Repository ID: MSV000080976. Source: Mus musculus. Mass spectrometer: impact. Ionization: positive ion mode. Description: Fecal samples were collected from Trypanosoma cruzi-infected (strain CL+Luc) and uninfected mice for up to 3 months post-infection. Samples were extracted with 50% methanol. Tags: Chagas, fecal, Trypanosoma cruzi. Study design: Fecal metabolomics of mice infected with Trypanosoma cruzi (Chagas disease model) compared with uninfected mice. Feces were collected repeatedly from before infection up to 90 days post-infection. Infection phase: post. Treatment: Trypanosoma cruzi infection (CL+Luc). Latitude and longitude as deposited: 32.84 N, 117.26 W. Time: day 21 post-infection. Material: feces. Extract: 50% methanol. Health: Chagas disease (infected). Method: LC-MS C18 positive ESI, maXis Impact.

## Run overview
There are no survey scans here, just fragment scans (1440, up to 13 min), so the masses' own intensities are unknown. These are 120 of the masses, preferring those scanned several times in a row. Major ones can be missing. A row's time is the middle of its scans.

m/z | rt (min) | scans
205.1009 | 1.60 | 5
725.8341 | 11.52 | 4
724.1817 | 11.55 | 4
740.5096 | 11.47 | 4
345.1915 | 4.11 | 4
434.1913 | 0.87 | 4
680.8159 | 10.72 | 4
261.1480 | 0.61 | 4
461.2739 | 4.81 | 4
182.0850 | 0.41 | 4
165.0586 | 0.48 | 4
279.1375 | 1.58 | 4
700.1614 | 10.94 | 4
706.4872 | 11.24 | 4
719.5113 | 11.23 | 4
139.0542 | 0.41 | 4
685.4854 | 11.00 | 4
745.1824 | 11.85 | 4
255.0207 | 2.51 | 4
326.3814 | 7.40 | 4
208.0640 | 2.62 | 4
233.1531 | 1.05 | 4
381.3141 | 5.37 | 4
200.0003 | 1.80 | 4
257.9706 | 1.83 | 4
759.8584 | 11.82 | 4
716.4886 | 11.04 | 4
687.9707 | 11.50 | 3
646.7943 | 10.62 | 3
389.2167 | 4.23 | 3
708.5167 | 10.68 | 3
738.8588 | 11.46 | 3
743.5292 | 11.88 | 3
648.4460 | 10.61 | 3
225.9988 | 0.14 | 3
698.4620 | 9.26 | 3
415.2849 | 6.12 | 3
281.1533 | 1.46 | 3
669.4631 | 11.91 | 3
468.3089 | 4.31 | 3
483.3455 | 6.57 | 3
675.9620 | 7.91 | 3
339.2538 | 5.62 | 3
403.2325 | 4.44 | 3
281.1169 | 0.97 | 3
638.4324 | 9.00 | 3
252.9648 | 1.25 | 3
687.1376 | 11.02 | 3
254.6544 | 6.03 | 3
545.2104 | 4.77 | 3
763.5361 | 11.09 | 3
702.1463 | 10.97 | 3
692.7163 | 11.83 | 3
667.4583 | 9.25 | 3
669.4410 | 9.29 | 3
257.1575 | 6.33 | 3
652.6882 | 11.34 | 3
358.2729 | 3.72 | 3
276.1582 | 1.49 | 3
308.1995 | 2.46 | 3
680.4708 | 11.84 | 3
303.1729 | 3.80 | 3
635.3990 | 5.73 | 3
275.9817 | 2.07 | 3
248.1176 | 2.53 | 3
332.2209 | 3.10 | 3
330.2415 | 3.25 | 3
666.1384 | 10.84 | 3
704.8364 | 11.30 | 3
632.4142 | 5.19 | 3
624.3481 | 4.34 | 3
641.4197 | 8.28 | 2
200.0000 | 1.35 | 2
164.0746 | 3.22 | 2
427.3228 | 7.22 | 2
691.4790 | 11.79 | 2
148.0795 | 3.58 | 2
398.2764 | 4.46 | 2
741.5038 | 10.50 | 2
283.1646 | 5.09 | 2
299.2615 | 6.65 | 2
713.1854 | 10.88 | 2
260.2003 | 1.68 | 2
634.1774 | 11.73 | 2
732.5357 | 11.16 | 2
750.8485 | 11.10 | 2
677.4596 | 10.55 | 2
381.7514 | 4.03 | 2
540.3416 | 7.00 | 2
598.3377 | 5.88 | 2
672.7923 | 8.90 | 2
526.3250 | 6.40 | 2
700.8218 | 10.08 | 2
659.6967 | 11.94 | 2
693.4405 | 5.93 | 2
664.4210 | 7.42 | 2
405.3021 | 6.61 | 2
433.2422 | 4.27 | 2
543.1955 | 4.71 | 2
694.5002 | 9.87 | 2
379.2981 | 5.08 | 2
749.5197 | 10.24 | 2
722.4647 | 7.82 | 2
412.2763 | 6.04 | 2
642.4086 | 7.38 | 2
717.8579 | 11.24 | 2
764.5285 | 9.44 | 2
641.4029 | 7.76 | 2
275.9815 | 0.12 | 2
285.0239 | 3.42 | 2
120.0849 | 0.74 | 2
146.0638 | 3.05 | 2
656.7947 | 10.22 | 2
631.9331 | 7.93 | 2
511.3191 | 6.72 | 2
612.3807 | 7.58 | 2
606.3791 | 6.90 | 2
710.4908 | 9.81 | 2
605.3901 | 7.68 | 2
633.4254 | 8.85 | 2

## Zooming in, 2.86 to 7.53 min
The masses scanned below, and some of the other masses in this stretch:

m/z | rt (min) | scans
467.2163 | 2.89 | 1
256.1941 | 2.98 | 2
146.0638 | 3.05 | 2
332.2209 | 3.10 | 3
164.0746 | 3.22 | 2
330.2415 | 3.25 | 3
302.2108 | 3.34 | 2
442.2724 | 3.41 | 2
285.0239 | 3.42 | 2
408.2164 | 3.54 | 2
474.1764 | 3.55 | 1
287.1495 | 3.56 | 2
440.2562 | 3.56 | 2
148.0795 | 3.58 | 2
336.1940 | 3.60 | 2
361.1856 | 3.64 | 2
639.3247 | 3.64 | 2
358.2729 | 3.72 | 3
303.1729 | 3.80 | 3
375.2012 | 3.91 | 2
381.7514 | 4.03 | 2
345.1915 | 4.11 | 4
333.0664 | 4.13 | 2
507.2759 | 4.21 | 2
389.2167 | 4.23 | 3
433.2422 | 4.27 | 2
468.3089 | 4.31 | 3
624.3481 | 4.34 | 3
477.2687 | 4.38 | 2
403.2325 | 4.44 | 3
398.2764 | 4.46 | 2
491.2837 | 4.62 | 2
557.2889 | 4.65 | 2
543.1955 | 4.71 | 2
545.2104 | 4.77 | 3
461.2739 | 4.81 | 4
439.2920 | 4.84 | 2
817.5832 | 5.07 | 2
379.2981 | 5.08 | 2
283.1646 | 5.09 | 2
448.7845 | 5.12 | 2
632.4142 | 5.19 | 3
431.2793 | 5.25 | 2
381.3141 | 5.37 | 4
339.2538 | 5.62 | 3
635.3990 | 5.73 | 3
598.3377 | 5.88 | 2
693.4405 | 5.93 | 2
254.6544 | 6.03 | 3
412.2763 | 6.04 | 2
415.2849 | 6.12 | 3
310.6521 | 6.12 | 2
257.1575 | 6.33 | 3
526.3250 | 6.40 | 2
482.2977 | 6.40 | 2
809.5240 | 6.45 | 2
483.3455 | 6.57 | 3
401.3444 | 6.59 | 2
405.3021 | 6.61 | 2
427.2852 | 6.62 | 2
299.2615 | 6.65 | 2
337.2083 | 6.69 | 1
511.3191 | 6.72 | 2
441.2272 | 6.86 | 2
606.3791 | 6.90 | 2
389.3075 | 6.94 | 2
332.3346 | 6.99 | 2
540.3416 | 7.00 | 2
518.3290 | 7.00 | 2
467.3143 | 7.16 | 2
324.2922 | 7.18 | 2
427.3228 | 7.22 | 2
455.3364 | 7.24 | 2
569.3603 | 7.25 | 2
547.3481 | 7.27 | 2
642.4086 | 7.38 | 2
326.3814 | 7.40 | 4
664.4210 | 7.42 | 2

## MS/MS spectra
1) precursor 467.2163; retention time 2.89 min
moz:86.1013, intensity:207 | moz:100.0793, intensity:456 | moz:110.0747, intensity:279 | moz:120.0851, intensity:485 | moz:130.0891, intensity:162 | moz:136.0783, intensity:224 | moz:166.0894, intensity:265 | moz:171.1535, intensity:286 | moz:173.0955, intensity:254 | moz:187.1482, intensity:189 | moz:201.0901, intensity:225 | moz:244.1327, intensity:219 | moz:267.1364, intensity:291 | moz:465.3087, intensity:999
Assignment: Formula: undetermined. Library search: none.

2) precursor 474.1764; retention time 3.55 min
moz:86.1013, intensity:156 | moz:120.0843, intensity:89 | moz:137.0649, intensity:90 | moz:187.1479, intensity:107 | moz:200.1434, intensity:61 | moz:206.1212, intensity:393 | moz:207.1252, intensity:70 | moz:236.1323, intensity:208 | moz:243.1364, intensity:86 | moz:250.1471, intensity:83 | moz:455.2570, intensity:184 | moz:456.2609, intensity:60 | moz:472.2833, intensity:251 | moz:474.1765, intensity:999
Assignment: Formula: undetermined. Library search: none.

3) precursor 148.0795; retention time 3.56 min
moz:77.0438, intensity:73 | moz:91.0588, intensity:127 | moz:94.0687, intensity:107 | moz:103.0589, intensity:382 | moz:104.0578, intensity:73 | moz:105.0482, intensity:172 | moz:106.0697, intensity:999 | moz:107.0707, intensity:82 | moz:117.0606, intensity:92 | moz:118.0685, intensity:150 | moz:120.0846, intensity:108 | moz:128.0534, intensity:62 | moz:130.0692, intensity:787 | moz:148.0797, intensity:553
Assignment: Likely formula C6H13NOS ([M+H]+, ion C6H14NOS+). A better scan would help confirm this. Confidence 0.77.
Peaks:
  91.0588 = C4H11S+ (loss of C2H3NO)
  103.0589 = C5H11S+ (loss of CH3NO)
  106.0697 = C4H12NS+ (loss of C2H2O)
  118.0685 = C5H12NS+ (loss of CH2O)
  120.0846 = C5H14NS+ (loss of CO)
  130.0692 = C6H12NS+ (loss of H2O)
  148.0797 = C6H14NOS+ (precursor)

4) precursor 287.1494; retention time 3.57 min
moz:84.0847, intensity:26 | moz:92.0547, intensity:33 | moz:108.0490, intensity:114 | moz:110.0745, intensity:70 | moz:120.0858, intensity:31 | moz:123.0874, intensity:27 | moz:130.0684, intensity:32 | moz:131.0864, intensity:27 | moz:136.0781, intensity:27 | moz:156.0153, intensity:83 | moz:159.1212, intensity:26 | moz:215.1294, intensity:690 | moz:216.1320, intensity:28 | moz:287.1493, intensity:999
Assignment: Likely formula C12H24O6 ([M+Na]+, ion C12H24NaO6+). Confidence 0.84. Likely class: Carboxylic acids and derivatives. A better scan would help confirm this.
Candidates for C12H24O6 [M+Na]+, with the chance of each:
  3-[2-[2-(2-propoxyethoxy)ethoxy]ethoxy]propanoic acid, CCCOCCOCCOCCOCCC(=O)O (39%)
  something else (61%)
Peaks:
  215.1294 = C11H19O4+
  287.1493 = C12H24NaO6+ (precursor)

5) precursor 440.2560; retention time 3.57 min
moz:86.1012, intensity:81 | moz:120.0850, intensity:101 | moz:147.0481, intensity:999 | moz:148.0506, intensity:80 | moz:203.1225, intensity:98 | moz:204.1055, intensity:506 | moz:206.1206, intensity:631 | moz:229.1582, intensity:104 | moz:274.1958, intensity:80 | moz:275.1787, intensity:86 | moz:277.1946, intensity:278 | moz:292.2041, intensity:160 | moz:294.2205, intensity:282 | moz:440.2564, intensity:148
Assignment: Ion formula C25H34N3O4+; adduct and structure open. A better scan would help confirm this. Some main peaks are unassigned, so the spectrum may be mixed.

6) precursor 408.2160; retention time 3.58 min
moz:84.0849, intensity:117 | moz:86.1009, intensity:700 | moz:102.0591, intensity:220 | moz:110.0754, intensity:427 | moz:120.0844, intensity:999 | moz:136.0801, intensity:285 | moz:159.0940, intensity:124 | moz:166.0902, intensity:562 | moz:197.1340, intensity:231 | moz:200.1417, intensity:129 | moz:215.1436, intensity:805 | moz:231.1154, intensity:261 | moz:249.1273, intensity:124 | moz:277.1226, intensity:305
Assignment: Ion formula C20H30N3O6+; adduct and structure open. A better scan would help confirm this. Some main peaks are unassigned, so the spectrum may be mixed.

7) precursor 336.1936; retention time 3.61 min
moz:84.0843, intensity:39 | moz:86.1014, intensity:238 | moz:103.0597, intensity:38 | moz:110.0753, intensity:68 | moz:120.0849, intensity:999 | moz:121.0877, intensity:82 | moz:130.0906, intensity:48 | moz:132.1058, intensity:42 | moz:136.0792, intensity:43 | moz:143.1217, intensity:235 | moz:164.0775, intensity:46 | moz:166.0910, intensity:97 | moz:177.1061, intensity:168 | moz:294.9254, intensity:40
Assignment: Ion formula C17H26N3O4+; adduct and structure open. Some main peaks are unassigned, so the spectrum may be mixed.

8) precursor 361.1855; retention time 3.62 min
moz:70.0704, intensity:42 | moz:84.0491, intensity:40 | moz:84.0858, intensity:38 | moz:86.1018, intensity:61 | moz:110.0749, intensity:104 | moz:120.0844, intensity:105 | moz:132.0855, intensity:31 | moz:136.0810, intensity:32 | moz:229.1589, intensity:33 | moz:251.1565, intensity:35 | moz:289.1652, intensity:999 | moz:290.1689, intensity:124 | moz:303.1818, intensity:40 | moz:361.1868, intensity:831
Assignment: Best ion formula, uncertain: C13H25N6O6+. This spectrum alone may not be enough to confirm it. Confidence 0.60.

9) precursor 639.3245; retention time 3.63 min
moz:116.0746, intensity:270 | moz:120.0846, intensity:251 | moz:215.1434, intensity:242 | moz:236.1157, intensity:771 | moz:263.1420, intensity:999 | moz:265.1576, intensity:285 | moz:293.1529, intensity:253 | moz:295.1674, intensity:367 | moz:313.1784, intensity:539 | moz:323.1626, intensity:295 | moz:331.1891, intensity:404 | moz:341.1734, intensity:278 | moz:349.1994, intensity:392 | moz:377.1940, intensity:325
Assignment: Best ion formula, uncertain: C30H47N4O11+. Confidence 0.64.
Candidates for C30H46N4O11 [M+H]+, with the chance of each:
  CC(C)CC(NC(=O)C(NCC(=O)C(O)C(O)C(O)CO)C(C)O)C(=O)NC(Cc1ccccc1)C(=O)N1CCCC1C(=O)O (in silico) (14%)
  something else (86%)
Peaks:
  215.1434 = C15H19O+
  263.1420 = C17H17N3+•
  265.1576 = C14H21N2O3+
  293.1529 = C15H21N2O4+
  295.1674 = C15H23N2O4+
  313.1784 = C15H25N2O5+
  323.1626 = C16H23N2O5+
  331.1891 = C15H27N2O6+
  341.1734 = C16H25N2O6+
  349.1994 = C15H29N2O7+
  377.1940 = C16H29N2O8+

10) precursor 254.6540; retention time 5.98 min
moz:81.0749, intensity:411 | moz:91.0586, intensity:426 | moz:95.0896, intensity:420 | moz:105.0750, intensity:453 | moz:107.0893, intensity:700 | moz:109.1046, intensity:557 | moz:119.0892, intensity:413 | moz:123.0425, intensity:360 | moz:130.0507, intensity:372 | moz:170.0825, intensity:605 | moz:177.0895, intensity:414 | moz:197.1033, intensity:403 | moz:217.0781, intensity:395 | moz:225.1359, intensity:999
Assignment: Formula: undetermined. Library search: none.

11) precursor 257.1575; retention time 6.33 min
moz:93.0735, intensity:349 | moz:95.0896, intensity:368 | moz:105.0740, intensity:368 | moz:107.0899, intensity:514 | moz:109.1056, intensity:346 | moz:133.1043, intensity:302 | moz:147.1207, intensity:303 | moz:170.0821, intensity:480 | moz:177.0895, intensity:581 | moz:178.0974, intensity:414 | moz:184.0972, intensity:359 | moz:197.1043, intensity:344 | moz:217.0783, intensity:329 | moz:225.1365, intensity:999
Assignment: Formula: undetermined. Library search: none.

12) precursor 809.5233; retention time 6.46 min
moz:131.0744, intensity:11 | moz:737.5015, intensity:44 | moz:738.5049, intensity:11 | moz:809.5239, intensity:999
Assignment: Best ion formula, uncertain: C39H78NaO15+. Another ion of the same compound would help confirm this.

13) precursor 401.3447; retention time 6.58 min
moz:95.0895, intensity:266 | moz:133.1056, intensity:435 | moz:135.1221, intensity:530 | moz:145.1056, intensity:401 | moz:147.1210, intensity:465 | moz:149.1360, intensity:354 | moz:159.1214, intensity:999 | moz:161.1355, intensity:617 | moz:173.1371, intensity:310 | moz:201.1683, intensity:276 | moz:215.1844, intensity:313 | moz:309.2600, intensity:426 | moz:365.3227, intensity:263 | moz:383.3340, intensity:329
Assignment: Best ion formula, uncertain: C27H45O2+. Some main peaks are unassigned, so the spectrum may be mixed.

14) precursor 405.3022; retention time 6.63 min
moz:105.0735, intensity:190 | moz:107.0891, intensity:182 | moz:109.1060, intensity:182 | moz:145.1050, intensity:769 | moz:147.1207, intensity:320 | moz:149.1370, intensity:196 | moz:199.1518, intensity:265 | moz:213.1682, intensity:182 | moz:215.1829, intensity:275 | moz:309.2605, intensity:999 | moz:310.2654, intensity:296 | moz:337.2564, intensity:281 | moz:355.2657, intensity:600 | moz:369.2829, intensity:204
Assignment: Ion formula C25H41O4+; adduct and structure open. A better scan would help confirm this. Some main peaks are unassigned, so the spectrum may be mixed.

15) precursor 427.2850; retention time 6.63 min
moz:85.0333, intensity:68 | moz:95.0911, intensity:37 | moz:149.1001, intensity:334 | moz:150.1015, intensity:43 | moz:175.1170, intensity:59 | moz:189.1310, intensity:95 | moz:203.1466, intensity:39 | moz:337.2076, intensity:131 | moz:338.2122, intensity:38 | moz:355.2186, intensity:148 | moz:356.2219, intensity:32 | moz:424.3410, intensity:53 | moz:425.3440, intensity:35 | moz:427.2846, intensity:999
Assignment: Best ion formula, uncertain: C25H40NaO4+. Another ion of the same compound would help confirm this.

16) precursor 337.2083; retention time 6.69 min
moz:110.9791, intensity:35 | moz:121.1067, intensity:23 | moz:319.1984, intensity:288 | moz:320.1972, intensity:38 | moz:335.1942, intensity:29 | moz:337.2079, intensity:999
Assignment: Mass differences fit H2O to 319.1984. Formula candidates: C15H34N2O2PS+, score 0.62. If right, neutral C15H33N2O2PS, [M+H]+. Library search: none.

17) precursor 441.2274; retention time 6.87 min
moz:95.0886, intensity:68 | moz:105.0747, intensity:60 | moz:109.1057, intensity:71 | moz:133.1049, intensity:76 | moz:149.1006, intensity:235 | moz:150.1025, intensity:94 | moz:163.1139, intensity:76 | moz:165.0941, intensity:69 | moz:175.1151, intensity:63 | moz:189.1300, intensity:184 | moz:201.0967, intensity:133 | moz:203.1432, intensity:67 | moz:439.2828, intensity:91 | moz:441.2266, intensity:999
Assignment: Ion formula C24H34NaO6+; adduct and structure open. A better scan would help confirm this.

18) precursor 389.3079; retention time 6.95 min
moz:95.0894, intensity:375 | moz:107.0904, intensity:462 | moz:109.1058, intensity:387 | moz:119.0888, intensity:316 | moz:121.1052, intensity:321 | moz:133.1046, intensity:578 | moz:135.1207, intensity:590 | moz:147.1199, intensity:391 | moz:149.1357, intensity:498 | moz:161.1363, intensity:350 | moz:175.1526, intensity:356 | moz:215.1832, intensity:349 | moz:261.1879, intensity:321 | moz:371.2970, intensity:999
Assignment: Best ion formula, uncertain: C25H41O3+. A better scan would help confirm this. Some main peaks are unassigned, so the spectrum may be mixed.

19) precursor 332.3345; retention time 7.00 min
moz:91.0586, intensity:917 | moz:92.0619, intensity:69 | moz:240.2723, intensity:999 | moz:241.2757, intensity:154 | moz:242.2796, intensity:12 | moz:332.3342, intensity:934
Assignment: Ion formula C23H42N+; adduct and structure open. A better scan would help confirm this. Some main peaks are unassigned, so the spectrum may be mixed.

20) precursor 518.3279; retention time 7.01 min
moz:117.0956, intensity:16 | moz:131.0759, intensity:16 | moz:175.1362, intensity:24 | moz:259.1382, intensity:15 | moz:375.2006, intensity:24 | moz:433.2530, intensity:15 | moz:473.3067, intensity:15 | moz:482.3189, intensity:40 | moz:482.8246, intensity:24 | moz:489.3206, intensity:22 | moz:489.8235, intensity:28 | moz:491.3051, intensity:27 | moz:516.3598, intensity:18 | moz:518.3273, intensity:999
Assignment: Best ion formula, uncertain: C26H49NO7P+. A better scan would help confirm this.

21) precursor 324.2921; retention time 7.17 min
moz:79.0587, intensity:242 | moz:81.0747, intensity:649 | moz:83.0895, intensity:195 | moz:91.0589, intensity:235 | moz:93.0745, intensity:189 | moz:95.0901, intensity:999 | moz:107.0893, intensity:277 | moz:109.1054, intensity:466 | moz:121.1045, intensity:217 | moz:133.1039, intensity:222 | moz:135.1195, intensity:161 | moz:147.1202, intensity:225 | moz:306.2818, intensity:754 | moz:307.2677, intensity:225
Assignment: Best ion formula, uncertain: C20H38NO2+. A better scan would help confirm this. Some main peaks are unassigned, so the spectrum may be mixed.

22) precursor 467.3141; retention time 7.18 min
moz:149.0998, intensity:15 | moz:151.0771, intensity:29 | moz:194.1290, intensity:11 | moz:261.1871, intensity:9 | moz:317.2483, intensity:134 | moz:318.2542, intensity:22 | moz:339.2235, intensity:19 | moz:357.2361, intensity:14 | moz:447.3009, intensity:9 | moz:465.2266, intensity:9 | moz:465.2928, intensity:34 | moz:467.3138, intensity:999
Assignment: Best ion formula, uncertain: C28H44NaO4+. A better scan would help confirm this. Confidence 0.74.
Peaks:
  151.0771 = C9H11O2+
  261.1871 = C17H25O2+
  467.3138 = C28H44NaO4+ (precursor)

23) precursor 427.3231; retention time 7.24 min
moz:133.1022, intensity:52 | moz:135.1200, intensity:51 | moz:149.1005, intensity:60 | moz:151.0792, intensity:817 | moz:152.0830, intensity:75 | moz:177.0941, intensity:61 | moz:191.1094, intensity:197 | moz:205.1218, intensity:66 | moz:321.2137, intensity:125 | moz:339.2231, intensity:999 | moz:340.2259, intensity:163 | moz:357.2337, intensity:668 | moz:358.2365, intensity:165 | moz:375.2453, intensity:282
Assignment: Best ion formula, uncertain: C28H43O3+. Some main peaks are unassigned, so the spectrum may be mixed.

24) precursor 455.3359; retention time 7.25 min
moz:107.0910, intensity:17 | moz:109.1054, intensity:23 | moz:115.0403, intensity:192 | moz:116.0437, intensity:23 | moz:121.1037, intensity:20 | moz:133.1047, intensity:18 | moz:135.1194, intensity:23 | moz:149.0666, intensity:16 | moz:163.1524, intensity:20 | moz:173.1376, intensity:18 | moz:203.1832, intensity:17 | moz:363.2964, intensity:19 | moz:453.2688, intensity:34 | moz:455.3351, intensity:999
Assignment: Best ion formula, uncertain: C24H48NaO6+. Confidence 0.64.
Peaks:
  115.0403 = C5H7O3+
  455.3351 = C24H48NaO6+ (precursor)

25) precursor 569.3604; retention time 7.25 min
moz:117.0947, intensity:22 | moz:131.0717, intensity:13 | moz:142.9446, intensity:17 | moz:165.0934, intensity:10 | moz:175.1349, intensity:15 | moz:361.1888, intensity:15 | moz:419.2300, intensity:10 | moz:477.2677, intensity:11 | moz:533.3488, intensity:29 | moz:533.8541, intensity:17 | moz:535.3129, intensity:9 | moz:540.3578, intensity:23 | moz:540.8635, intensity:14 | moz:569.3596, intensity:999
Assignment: Formula: undetermined. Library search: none.

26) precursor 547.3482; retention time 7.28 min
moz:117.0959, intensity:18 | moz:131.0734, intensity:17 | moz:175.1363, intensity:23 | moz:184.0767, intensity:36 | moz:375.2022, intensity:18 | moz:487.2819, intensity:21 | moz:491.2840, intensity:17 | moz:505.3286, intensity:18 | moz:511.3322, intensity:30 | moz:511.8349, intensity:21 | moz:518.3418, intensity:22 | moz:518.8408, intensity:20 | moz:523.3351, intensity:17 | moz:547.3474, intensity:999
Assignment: Mass differences fit C4H8 to 491.2840. Formula: undetermined. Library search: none.

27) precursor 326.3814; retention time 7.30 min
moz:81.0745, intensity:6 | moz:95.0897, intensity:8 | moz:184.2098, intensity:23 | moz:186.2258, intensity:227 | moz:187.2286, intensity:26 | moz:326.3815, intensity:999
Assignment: Ion formula C22H48N+; adduct and structure open. A better scan would help confirm this.

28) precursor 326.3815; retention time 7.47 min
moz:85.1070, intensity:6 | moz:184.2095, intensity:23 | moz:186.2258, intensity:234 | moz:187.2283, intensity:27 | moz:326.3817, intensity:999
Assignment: Ion formula C22H48N+; adduct and structure open. A better scan would help confirm this.

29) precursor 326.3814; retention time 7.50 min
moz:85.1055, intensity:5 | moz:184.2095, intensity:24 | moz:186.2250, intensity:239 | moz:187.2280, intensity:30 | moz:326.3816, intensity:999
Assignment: Ion formula C22H48N+; adduct and structure open. A better scan would help confirm this.

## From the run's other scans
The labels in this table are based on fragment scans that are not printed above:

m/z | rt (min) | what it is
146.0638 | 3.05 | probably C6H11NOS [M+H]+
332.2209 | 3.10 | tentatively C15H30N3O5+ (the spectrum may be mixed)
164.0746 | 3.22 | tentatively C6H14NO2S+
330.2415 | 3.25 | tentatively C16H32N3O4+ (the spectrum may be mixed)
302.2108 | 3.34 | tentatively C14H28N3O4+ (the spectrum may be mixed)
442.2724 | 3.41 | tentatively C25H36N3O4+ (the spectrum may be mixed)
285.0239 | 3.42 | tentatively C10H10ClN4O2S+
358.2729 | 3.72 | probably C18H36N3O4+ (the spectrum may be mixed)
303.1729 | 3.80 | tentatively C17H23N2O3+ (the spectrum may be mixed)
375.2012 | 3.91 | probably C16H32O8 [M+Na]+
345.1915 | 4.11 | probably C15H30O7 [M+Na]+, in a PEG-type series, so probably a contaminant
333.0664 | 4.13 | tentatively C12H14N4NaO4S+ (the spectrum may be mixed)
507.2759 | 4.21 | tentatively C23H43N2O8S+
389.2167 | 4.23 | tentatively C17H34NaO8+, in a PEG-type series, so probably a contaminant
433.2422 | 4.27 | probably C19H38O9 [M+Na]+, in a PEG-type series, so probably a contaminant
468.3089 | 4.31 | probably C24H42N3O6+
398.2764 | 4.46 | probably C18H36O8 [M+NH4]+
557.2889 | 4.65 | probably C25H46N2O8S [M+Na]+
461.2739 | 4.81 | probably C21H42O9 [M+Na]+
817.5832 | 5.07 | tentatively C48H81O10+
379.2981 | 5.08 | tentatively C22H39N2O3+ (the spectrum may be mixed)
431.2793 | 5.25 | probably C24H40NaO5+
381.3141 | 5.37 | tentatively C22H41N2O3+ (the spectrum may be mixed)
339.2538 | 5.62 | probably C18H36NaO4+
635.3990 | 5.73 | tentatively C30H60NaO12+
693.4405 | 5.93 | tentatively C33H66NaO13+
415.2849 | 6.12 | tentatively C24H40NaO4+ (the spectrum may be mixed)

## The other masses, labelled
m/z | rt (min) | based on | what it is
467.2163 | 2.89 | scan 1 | unlabelled
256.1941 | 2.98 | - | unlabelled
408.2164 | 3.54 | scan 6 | probably C20H30N3O6+ (the spectrum may be mixed)
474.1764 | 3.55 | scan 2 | unlabelled
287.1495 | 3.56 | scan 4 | probably C12H24O6 [M+Na]+
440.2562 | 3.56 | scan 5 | probably C25H34N3O4+ (the spectrum may be mixed)
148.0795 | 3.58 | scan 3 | probably C6H13NOS [M+H]+
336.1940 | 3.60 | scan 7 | probably C17H26N3O4+ (the spectrum may be mixed)
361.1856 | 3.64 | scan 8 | tentatively C13H25N6O6+
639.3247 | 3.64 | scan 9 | tentatively C30H47N4O11+
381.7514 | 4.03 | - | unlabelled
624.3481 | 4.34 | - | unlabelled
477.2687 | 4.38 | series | likely an ethoxylated polymer, in a series with steps of C2H4O
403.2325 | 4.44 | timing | probably [M+Na]+ of the molecule that gives 398.2764 (C18H36O8)
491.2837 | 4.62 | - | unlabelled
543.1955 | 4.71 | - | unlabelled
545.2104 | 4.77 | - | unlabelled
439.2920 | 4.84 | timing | probably [M+H]+ of the molecule that gives 461.2739 (C21H42O9)
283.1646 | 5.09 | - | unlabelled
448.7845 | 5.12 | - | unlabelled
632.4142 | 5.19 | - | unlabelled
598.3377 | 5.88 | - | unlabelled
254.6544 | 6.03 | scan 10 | unlabelled
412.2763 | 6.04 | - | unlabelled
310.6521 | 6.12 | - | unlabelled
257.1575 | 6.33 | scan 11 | unlabelled
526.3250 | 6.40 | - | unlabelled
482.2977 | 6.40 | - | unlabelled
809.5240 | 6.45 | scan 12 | tentatively C39H78NaO15+
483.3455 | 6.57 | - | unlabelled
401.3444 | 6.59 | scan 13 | tentatively C27H45O2+ (the spectrum may be mixed)
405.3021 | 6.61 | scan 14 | probably C25H41O4+ (the spectrum may be mixed)
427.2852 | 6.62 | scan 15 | tentatively C25H40NaO4+
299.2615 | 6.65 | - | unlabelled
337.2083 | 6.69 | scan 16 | unlabelled
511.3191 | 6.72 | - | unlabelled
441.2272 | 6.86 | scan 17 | probably C24H34NaO6+
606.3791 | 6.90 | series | likely an ethoxylated polymer, in a series with steps of C2H4O
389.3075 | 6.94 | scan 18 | tentatively C25H41O3+ (the spectrum may be mixed)
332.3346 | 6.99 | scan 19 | probably C23H42N+ (the spectrum may be mixed)
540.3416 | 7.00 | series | likely an ethoxylated polymer, in a series with steps of C2H4O
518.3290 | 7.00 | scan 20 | tentatively C26H49NO7P+, in a PEG-type series, so probably a contaminant
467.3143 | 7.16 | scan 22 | tentatively C28H44NaO4+
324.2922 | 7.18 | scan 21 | tentatively C20H38NO2+ (the spectrum may be mixed)
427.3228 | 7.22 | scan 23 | tentatively C28H43O3+ (the spectrum may be mixed)
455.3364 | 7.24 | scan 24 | tentatively C24H48NaO6+
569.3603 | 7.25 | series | likely an ethoxylated polymer, in a series with steps of C2H4O
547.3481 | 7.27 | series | likely an ethoxylated polymer, in a series with steps of C2H4O
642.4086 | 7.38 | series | likely an ethoxylated polymer, in a series with steps of C2H4O
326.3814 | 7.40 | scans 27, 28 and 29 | probably C22H48N+
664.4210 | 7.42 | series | likely an ethoxylated polymer, in a series with steps of C2H4O

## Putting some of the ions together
- At 4.46 min, 2 masses probably come from one molecule, C18H36O8: 398.2764 [M+NH4]+ and 403.2325 [M+Na]+.
- At 4.81 min, 2 masses probably come from one molecule, C21H42O9: 461.2739 [M+Na]+ and 439.2920 [M+H]+.